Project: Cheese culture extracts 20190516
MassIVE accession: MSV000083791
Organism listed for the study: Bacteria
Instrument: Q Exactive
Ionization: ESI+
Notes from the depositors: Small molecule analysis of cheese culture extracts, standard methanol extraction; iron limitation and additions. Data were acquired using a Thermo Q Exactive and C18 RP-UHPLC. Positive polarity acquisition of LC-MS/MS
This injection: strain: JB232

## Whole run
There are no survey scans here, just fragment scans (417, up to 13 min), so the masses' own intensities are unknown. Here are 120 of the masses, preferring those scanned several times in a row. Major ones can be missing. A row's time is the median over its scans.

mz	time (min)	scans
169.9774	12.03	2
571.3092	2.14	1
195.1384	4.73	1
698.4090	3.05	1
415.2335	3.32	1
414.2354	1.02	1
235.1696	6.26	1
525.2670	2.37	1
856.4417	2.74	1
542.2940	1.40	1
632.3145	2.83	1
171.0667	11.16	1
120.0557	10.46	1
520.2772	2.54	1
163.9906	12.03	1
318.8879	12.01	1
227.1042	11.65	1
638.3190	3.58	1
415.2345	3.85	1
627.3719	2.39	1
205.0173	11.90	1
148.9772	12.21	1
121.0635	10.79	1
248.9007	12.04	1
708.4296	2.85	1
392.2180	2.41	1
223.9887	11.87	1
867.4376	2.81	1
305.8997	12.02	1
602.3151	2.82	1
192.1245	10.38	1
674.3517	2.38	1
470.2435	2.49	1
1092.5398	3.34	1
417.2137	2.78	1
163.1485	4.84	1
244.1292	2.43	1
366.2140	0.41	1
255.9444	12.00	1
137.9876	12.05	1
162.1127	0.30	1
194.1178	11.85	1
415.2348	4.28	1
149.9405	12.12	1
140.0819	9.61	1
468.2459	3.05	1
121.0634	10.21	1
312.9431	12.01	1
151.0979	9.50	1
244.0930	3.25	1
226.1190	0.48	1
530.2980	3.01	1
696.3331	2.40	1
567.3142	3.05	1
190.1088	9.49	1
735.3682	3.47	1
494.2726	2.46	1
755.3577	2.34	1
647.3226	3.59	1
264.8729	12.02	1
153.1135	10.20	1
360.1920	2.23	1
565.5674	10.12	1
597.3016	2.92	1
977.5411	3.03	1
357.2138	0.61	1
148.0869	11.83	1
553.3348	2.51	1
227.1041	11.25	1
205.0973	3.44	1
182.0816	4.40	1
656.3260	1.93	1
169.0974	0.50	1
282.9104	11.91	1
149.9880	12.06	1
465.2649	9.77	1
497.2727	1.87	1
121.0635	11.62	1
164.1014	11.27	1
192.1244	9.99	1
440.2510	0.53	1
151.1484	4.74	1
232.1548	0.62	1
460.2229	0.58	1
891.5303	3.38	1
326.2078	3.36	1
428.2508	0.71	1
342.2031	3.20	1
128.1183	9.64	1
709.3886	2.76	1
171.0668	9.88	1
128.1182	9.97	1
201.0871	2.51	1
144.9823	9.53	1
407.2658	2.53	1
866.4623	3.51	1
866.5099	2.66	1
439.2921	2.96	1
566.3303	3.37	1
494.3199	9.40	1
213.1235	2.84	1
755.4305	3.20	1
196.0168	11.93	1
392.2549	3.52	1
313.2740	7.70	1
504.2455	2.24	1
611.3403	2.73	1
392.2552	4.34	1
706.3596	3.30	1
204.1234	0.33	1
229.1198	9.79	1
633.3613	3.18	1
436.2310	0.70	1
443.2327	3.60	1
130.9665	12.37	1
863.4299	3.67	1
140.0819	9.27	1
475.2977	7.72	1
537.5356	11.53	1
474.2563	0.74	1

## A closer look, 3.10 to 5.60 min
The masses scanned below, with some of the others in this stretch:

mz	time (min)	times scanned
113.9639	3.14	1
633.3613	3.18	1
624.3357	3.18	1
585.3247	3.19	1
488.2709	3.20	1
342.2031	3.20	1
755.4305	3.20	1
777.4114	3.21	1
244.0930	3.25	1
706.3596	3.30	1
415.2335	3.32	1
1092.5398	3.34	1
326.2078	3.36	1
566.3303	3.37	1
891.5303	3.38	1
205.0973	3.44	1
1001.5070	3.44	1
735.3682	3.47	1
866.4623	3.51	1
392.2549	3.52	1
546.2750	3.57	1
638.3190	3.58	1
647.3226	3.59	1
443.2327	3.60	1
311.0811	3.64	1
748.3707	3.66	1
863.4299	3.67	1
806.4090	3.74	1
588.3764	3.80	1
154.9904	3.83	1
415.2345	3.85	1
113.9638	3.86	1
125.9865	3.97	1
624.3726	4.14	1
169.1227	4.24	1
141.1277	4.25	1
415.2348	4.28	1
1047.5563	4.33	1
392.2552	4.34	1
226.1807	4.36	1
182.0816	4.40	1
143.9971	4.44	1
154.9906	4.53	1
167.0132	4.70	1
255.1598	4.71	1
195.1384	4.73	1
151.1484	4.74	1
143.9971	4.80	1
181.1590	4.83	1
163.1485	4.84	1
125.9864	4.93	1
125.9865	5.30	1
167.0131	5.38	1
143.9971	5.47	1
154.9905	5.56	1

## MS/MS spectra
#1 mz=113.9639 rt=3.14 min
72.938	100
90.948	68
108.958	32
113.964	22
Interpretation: Probably not a sample metabolite as such: iron adduct ion, FeC2H4NO+.

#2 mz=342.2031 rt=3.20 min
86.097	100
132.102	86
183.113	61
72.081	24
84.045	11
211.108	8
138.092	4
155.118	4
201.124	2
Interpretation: Ion C16H28N3O5+, likely [M+H]+ of C16H27N3O5; structure open.
Annotated peaks:
- 72.081 C4H10N+
- 84.045 C4H6NO+
- 86.097 C5H12N+
- 132.102 C6H14NO2+
- 183.113 C9H15N2O2+
- 211.108 C10H15N2O3+
Candidates for C16H27N3O5 [M+H]+, with the chance of each:
- CC(C)CC(NC(=O)C(NC(=O)C1CCC(=O)N1)C(C)C)C(=O)O (in silico) 9%
- CCC(C)C(NC(=O)C(NC(=O)C1CCC(=O)N1)C(C)C)C(=O)O (in silico) 4%
- other 87%

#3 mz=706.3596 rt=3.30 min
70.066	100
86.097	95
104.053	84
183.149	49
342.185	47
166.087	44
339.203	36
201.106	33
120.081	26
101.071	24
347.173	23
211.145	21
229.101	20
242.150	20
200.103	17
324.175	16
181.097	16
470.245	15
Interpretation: Likely CCC(C)C(NC(=O)C1CCCN1C(=O)C(N)CCSC)C(=O)NC(CCC(N)=O)C(=O)NC(C)C(=O)NC(Cc1ccccc1)C(=O)O or a close isomer (C33H51N7O8S, [M+H]+).
Annotated peaks:
- 70.066 C4H8N+
- 86.097 C5H12N+
- 101.071 C4H9N2O+
- 104.053 C4H10NS+
- 120.081 C8H10N+
- 181.097 C9H13N2O2+
- 183.149 C10H19N2O+
- 200.103 C8H14N3O3+
- 201.106 C9H17N2OS+
- 211.145 C11H19N2O2+
- 242.150 C11H20N3O3+
- 339.203 C16H27N4O4+
- 470.245 C21H36N5O5S+

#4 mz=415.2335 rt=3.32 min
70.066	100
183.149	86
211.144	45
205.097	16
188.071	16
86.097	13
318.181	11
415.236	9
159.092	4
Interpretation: Ion C22H31N4O4+, likely [M+H]+ of C22H30N4O4; structure open.
Annotated peaks:
- 70.066 C4H8N+
- 86.097 C5H12N+
- 159.092 C10H11N2+
- 183.149 C10H19N2O+
- 188.071 C11H10NO2+
- 205.097 C11H13N2O2+
- 211.144 C11H19N2O2+
- 318.181 C17H24N3O3+ loss of C5H7NO
- 415.236 C22H31N4O4+ (precursor)
Candidates for C22H30N4O4 [M+H]+, with the chance of each:
- CC(C)CC(NC(=O)C1CCCN1)C(=O)NC(Cc1c[nH]c2ccccc12)C(=O)O 23%
- CCC(C)C(NC(=O)C1CCCN1)C(=O)NC(Cc1c[nH]c2ccccc12)C(=O)O 10%
- other 67%

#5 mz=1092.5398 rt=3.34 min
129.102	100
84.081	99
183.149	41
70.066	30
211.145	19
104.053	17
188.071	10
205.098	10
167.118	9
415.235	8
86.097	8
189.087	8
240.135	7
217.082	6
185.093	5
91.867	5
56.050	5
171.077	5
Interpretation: Ion formula probably C49H78N11O15S+.
Annotated peaks:
- 56.050 C3H6N+
- 70.066 C4H8N+
- 84.081 C5H10N+
- 86.097 C5H12N+
- 104.053 C4H10NS+
- 129.102 C6H13N2O+
- 167.118 C9H15N2O+
- 171.077 C7H11N2O3+
- 183.149 C10H19N2O+
- 189.087 C7H13N2O4+

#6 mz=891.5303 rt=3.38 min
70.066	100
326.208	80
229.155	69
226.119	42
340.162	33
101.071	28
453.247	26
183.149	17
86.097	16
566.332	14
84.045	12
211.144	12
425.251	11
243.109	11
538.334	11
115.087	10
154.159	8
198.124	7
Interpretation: Tentatively CCC(C)C(NC(=O)C(CC(N)=O)NC(=O)C(CCC(N)=O)NC(=O)C1CCCN1C(=O)C(N)CC(C)C)C(=O)N1CCCC1C(=O)N1CCCC1C(=O)NC(CC(C)C)C(=O)O or a related isomer (C42H70N10O11, [M+H]+).
Annotated peaks:
- 70.066 C4H8N+
- 84.045 C4H6NO+
- 86.097 C5H12N+
- 101.071 C4H9N2O+
- 115.087 C5H11N2O+
- 154.159 C10H20N+
- 183.149 C10H19N2O+
- 198.124 C9H16N3O2+
- 211.144 C11H19N2O2+
- 226.119 C10H16N3O3+
- 229.155 C11H21N2O3+
- 243.109 C9H15N4O4+
Candidates for C42H70N10O11 [M+H]+, with the chance of each:
- CCC(C)C(NC(=O)C(CC(N)=O)NC(=O)C(CCC(N)=O)NC(=O)C1CCCN1C(=O)C(N)CC(C)C)C(=O)N1CCCC1C(=O)N1CCCC1C(=O)NC(CC(C)C)C(=O)O 35%
- other 65%

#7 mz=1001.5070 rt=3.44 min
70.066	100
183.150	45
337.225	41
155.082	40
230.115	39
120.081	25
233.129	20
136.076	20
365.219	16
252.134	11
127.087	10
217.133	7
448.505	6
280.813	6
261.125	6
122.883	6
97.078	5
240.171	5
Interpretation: Tentatively CCC(C)C(NC(=O)C1CCCN1C(=O)CNC(=O)C1CCCN1C(=O)C(Cc1ccccc1)NC(=O)C1CCCN1C(=O)C(N)Cc1ccc(O)cc1)C(=O)N1CCCC1C(=O)NC(CC(N)=O)C(=O)O or a related isomer (C50H68N10O12, [M+H]+).
Annotated peaks:
- 70.066 C4H8N+
- 120.081 C8H10N+
- 127.087 C6H11N2O+
- 136.076 C8H10NO+
- 155.082 C7H11N2O2+
- 183.150 C10H19N2O+
- 217.133 C13H17N2O+
- 233.129 C13H17N2O2+
- 240.171 C12H22N3O2+
- 252.134 C10H16N6O2+•
- 337.225 C17H29N4O3+
Candidates for C50H68N10O12 [M+H]+, with the chance of each:
- CCC(C)C(NC(=O)C1CCCN1C(=O)CNC(=O)C1CCCN1C(=O)C(Cc1ccccc1)NC(=O)C1CCCN1C(=O)C(N)Cc1ccc(O)cc1)C(=O)N1CCCC1C(=O)NC(CC(N)=O)C(=O)O 41%
- other 59%

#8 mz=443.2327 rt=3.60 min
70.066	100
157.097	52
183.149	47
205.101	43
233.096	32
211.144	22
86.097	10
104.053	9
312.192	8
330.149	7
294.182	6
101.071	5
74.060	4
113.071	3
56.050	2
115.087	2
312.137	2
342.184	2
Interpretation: Ion formula probably C20H35N4O5S+.
Annotated peaks:
- 70.066 C4H8N+
- 74.060 C3H8NO+
- 86.097 C5H12N+
- 101.071 C4H9N2O+
- 104.053 C4H10NS+
- 157.097 C7H13N2O2+
- 183.149 C10H19N2O+
- 211.144 C11H19N2O2+
- 294.182 C15H24N3O3+
- 312.192 C15H26N3O4+
- 330.149 C14H24N3O4S+

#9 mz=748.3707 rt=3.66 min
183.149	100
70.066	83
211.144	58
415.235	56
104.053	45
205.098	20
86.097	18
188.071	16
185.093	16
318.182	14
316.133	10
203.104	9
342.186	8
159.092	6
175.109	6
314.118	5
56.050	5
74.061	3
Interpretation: Tentatively CSCCC(NC(=O)C(NC(=O)C(N)C(C)O)C(C)O)C(=O)N1CCCC1C(=O)NC(CC(C)C)C(=O)NC(Cc1c[nH]c2ccccc12)C(=O)O or a related isomer (C35H53N7O9S, [M+H]+).
Annotated peaks:
- 56.050 C3H6N+
- 70.066 C4H8N+
- 86.097 C5H12N+
- 104.053 C4H10NS+
- 159.092 C10H11N2+
- 183.149 C10H19N2O+
- 185.093 C8H13N2O3+
- 205.098 C11H13N2O2+
- 211.144 C11H19N2O2+
- 318.182 C17H24N3O3+
Candidates for C35H53N7O9S [M+H]+, with the chance of each:
- CSCCC(NC(=O)C(NC(=O)C(N)C(C)O)C(C)O)C(=O)N1CCCC1C(=O)NC(CC(C)C)C(=O)NC(Cc1c[nH]c2ccccc12)C(=O)O 33%
- other 67%

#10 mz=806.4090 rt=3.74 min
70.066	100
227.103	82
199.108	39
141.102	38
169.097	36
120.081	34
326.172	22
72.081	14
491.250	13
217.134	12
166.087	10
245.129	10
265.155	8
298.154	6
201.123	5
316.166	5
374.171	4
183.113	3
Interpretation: Tentatively CC(N)C(=O)N1CCCC1C(=O)NC(Cc1ccccc1)C(=O)N1CCCC1C(=O)NC(CCC(=O)O)C(=O)NC(C(=O)NC(Cc1ccccc1)C(=O)O)C(C)C or a related isomer (C41H55N7O10, [M+H]+). Likely class: Carboxylic acids and derivatives.
Annotated peaks:
- 70.066 C4H8N+
- 72.081 C4H10N+
- 120.081 C8H10N+
- 141.102 C7H13N2O+
- 166.087 C9H12NO2+
- 169.097 C8H13N2O2+
- 199.108 C9H15N2O3+
- 201.123 C9H17N2O3+
- 217.134 C13H17N2O+
- 227.103 C10H15N2O4+
- 245.129 C14H17N2O2+
- 265.155 C14H21N2O3+
- 316.166 C17H22N3O3+
- 326.172 C15H24N3O5+
- 374.171 C19H24N3O5+
- 491.250 C24H35N4O7+

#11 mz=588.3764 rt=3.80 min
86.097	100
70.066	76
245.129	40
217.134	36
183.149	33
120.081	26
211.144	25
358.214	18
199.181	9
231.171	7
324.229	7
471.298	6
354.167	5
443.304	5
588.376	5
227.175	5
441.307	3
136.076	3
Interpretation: Tentatively CCC(C)C(NC(=O)C1CCCN1C(=O)C(N)Cc1ccccc1)C(=O)NC(CC(C)C)C(=O)NC(C(=O)O)C(C)C or a related isomer (C31H49N5O6, [M+H]+).
Annotated peaks:
- 70.066 C4H8N+
- 86.097 C5H12N+
- 120.081 C8H10N+
- 183.149 C10H19N2O+
- 199.181 C11H23N2O+
- 211.144 C11H19N2O2+
- 217.134 C13H17N2O+
- 227.175 C12H23N2O2+
- 231.171 C11H23N2O3+
- 245.129 C14H17N2O2+
- 324.229 C17H30N3O3+
- 354.167 C16H24N3O6+
- 358.214 C20H28N3O3+
- 471.298 C26H39N4O4+
- 588.376 C31H50N5O6+ (precursor)

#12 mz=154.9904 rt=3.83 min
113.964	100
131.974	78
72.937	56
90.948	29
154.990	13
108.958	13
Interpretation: Reads as inorganic or metal-containing ion.

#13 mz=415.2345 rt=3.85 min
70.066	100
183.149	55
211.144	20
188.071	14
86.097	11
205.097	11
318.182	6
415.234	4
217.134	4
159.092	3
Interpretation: Ion C22H31N4O4+, likely [M+H]+ of C22H30N4O4; structure open.
Annotated peaks:
- 70.066 C4H8N+
- 86.097 C5H12N+
- 183.149 C10H19N2O+
- 188.071 C11H10NO2+
- 205.097 C11H13N2O2+
- 211.144 C11H19N2O2+
- 318.182 C17H24N3O3+ loss of C5H7NO
- 415.234 C22H31N4O4+ (precursor)
Candidates for C22H30N4O4 [M+H]+, with the chance of each:
- CC(C)CC(NC(=O)C1CCCN1)C(=O)NC(Cc1c[nH]c2ccccc12)C(=O)O 23%
- CCC(C)C(NC(=O)C1CCCN1)C(=O)NC(Cc1c[nH]c2ccccc12)C(=O)O 10%
- other 67%

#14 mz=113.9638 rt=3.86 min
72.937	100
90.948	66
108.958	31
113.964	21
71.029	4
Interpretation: Probably not a sample metabolite as such: iron adduct ion, FeC2H4NO+.

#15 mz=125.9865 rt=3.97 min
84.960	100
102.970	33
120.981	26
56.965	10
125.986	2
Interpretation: Probably not a sample metabolite as such: calcium adduct ion, CaC3H4NO2+.

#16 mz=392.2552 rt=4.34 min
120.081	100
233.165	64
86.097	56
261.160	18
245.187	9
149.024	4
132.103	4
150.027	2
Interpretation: Tentatively Phe-Leu-Ile, CCC(C)C(NC(=O)C(CC(C)C)NC(=O)C(N)Cc1ccccc1)C(=O)O or a related isomer (C21H33N3O4, [M+H]+).
Annotated peaks:
- 86.097 C5H12N+
- 120.081 C8H10N+
- 149.024 C8H5O3+
- 233.165 C14H21N2O+
- 245.187 C12H25N2O3+
- 261.160 C15H21N2O2+

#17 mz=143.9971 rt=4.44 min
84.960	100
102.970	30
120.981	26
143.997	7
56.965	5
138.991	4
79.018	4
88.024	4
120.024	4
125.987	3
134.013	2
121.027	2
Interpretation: Reads as inorganic or metal-containing ion.

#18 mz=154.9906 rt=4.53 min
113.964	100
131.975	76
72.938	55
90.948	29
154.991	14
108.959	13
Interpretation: Reads as inorganic or metal-containing ion.

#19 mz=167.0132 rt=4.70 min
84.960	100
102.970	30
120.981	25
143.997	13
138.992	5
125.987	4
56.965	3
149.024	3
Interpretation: Reads as inorganic or metal-containing ion.

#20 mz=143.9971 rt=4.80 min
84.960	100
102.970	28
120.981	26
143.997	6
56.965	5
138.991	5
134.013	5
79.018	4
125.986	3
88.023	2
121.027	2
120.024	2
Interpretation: Probably not a sample metabolite as such: calcium adduct ion, CaC4H5N2Na+.

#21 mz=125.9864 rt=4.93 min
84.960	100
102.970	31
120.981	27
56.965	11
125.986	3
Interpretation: Probably not a sample metabolite as such: calcium adduct ion, CaC3H4NO2+.

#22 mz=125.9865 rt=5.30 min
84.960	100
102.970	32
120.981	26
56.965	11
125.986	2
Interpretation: Probably not a sample metabolite as such: calcium adduct ion, CaC3H4NO2+.

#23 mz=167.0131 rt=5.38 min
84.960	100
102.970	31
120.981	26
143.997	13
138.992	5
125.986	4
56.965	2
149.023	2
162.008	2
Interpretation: Reads as inorganic or metal-containing ion.

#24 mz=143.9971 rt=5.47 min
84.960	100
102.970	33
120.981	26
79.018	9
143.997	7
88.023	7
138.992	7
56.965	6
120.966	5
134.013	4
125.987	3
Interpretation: Probably not a sample metabolite as such: calcium adduct ion, CaC3H6NO3+.

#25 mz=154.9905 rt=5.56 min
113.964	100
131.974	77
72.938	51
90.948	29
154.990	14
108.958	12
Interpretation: Reads as inorganic or metal-containing ion.

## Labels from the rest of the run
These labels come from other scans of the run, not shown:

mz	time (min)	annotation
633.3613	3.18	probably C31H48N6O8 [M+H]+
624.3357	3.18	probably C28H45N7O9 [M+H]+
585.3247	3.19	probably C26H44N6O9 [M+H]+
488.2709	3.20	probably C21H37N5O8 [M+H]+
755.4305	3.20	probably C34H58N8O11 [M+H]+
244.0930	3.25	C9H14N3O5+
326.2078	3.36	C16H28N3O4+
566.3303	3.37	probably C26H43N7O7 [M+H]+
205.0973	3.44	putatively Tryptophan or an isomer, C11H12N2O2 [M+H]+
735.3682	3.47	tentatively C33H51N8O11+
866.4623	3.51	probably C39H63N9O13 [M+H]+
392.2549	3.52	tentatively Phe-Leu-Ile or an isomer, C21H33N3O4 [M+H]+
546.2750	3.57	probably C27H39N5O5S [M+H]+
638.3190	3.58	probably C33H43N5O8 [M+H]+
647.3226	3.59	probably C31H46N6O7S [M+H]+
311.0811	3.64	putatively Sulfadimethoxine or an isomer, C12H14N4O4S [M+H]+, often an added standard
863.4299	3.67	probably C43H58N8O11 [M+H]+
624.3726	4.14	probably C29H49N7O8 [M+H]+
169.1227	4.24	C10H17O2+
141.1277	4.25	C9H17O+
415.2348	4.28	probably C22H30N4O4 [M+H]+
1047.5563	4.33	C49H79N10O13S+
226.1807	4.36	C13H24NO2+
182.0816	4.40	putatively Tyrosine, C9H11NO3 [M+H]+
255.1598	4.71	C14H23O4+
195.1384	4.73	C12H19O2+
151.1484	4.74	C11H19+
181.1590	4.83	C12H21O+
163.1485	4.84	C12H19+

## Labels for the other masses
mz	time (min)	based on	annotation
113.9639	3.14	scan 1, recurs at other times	probably an iron adduct ion (perhaps background, or a peak's tail)
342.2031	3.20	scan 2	probably C16H27N3O5 [M+H]+
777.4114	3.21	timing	probably [M+Na]+ of the molecule that gives 755.4305 (C34H58N8O11)
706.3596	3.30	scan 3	likely CCC(C)C(NC(=O)C1CCCN1C(=O)C(N)CCSC)C(=O)NC(CCC(N)=O)C(=O)NC(C)C(=O)NC(Cc1ccccc1)C(=O)O or an isomer, C33H51N7O8S [M+H]+
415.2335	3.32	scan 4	probably C22H30N4O4 [M+H]+
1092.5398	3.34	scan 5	tentatively C49H78N11O15S+
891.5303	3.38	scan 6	tentatively CCC(C)C(NC(=O)C(CC(N)=O)NC(=O)C(CCC(N)=O)NC(=O)C1CCCN1C(=O)C(N)CC(C)C)C(=O)N1CCCC1C(=O)N1CCCC1C(=O)NC(CC(C)C)C(=O)O or an isomer, C42H70N10O11 [M+H]+
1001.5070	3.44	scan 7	tentatively CCC(C)C(NC(=O)C1CCCN1C(=O)CNC(=O)C1CCCN1C(=O)C(Cc1ccccc1)NC(=O)C1CCCN1C(=O)C(N)Cc1ccc(O)cc1)C(=O)N1CCCC1C(=O)NC(CC(N)=O)C(=O)O or an isomer, C50H68N10O12 [M+H]+
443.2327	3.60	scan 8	tentatively C20H35N4O5S+
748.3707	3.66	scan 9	tentatively CSCCC(NC(=O)C(NC(=O)C(N)C(C)O)C(C)O)C(=O)N1CCCC1C(=O)NC(CC(C)C)C(=O)NC(Cc1c[nH]c2ccccc12)C(=O)O or an isomer, C35H53N7O9S [M+H]+
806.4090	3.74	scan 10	tentatively CC(N)C(=O)N1CCCC1C(=O)NC(Cc1ccccc1)C(=O)N1CCCC1C(=O)NC(CCC(=O)O)C(=O)NC(C(=O)NC(Cc1ccccc1)C(=O)O)C(C)C or an isomer, C41H55N7O10 [M+H]+
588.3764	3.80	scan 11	tentatively CCC(C)C(NC(=O)C1CCCN1C(=O)C(N)Cc1ccccc1)C(=O)NC(CC(C)C)C(=O)NC(C(=O)O)C(C)C or an isomer, C31H49N5O6 [M+H]+
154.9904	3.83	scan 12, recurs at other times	probably an inorganic or metal-containing ion (perhaps background, or a peak's tail)
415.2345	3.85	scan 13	probably C22H30N4O4 [M+H]+
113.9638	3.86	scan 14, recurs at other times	probably an iron adduct ion (perhaps background, or a peak's tail)
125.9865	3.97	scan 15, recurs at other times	probably a calcium adduct ion (perhaps background, or a peak's tail)
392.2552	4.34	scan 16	tentatively Phe-Leu-Ile or an isomer, C21H33N3O4 [M+H]+
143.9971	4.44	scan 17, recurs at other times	probably an inorganic or metal-containing ion (perhaps background, or a peak's tail)
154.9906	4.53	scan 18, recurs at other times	probably an inorganic or metal-containing ion (perhaps background, or a peak's tail)
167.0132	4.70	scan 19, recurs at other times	probably an inorganic or metal-containing ion (perhaps background, or a peak's tail)
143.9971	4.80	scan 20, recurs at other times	probably a calcium adduct ion (perhaps background, or a peak's tail)
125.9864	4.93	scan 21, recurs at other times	probably a calcium adduct ion (perhaps background, or a peak's tail)
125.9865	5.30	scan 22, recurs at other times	probably a calcium adduct ion (perhaps background, or a peak's tail)
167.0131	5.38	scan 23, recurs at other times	probably an inorganic or metal-containing ion (perhaps background, or a peak's tail)
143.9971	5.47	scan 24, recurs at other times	probably a calcium adduct ion (perhaps background, or a peak's tail)
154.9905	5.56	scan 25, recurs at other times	probably an inorganic or metal-containing ion (perhaps background, or a peak's tail)

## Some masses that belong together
- At 3.20 min, 2 masses probably come from one molecule, C34H58N8O11: 755.4305 [M+H]+ and 777.4114 [M+Na]+.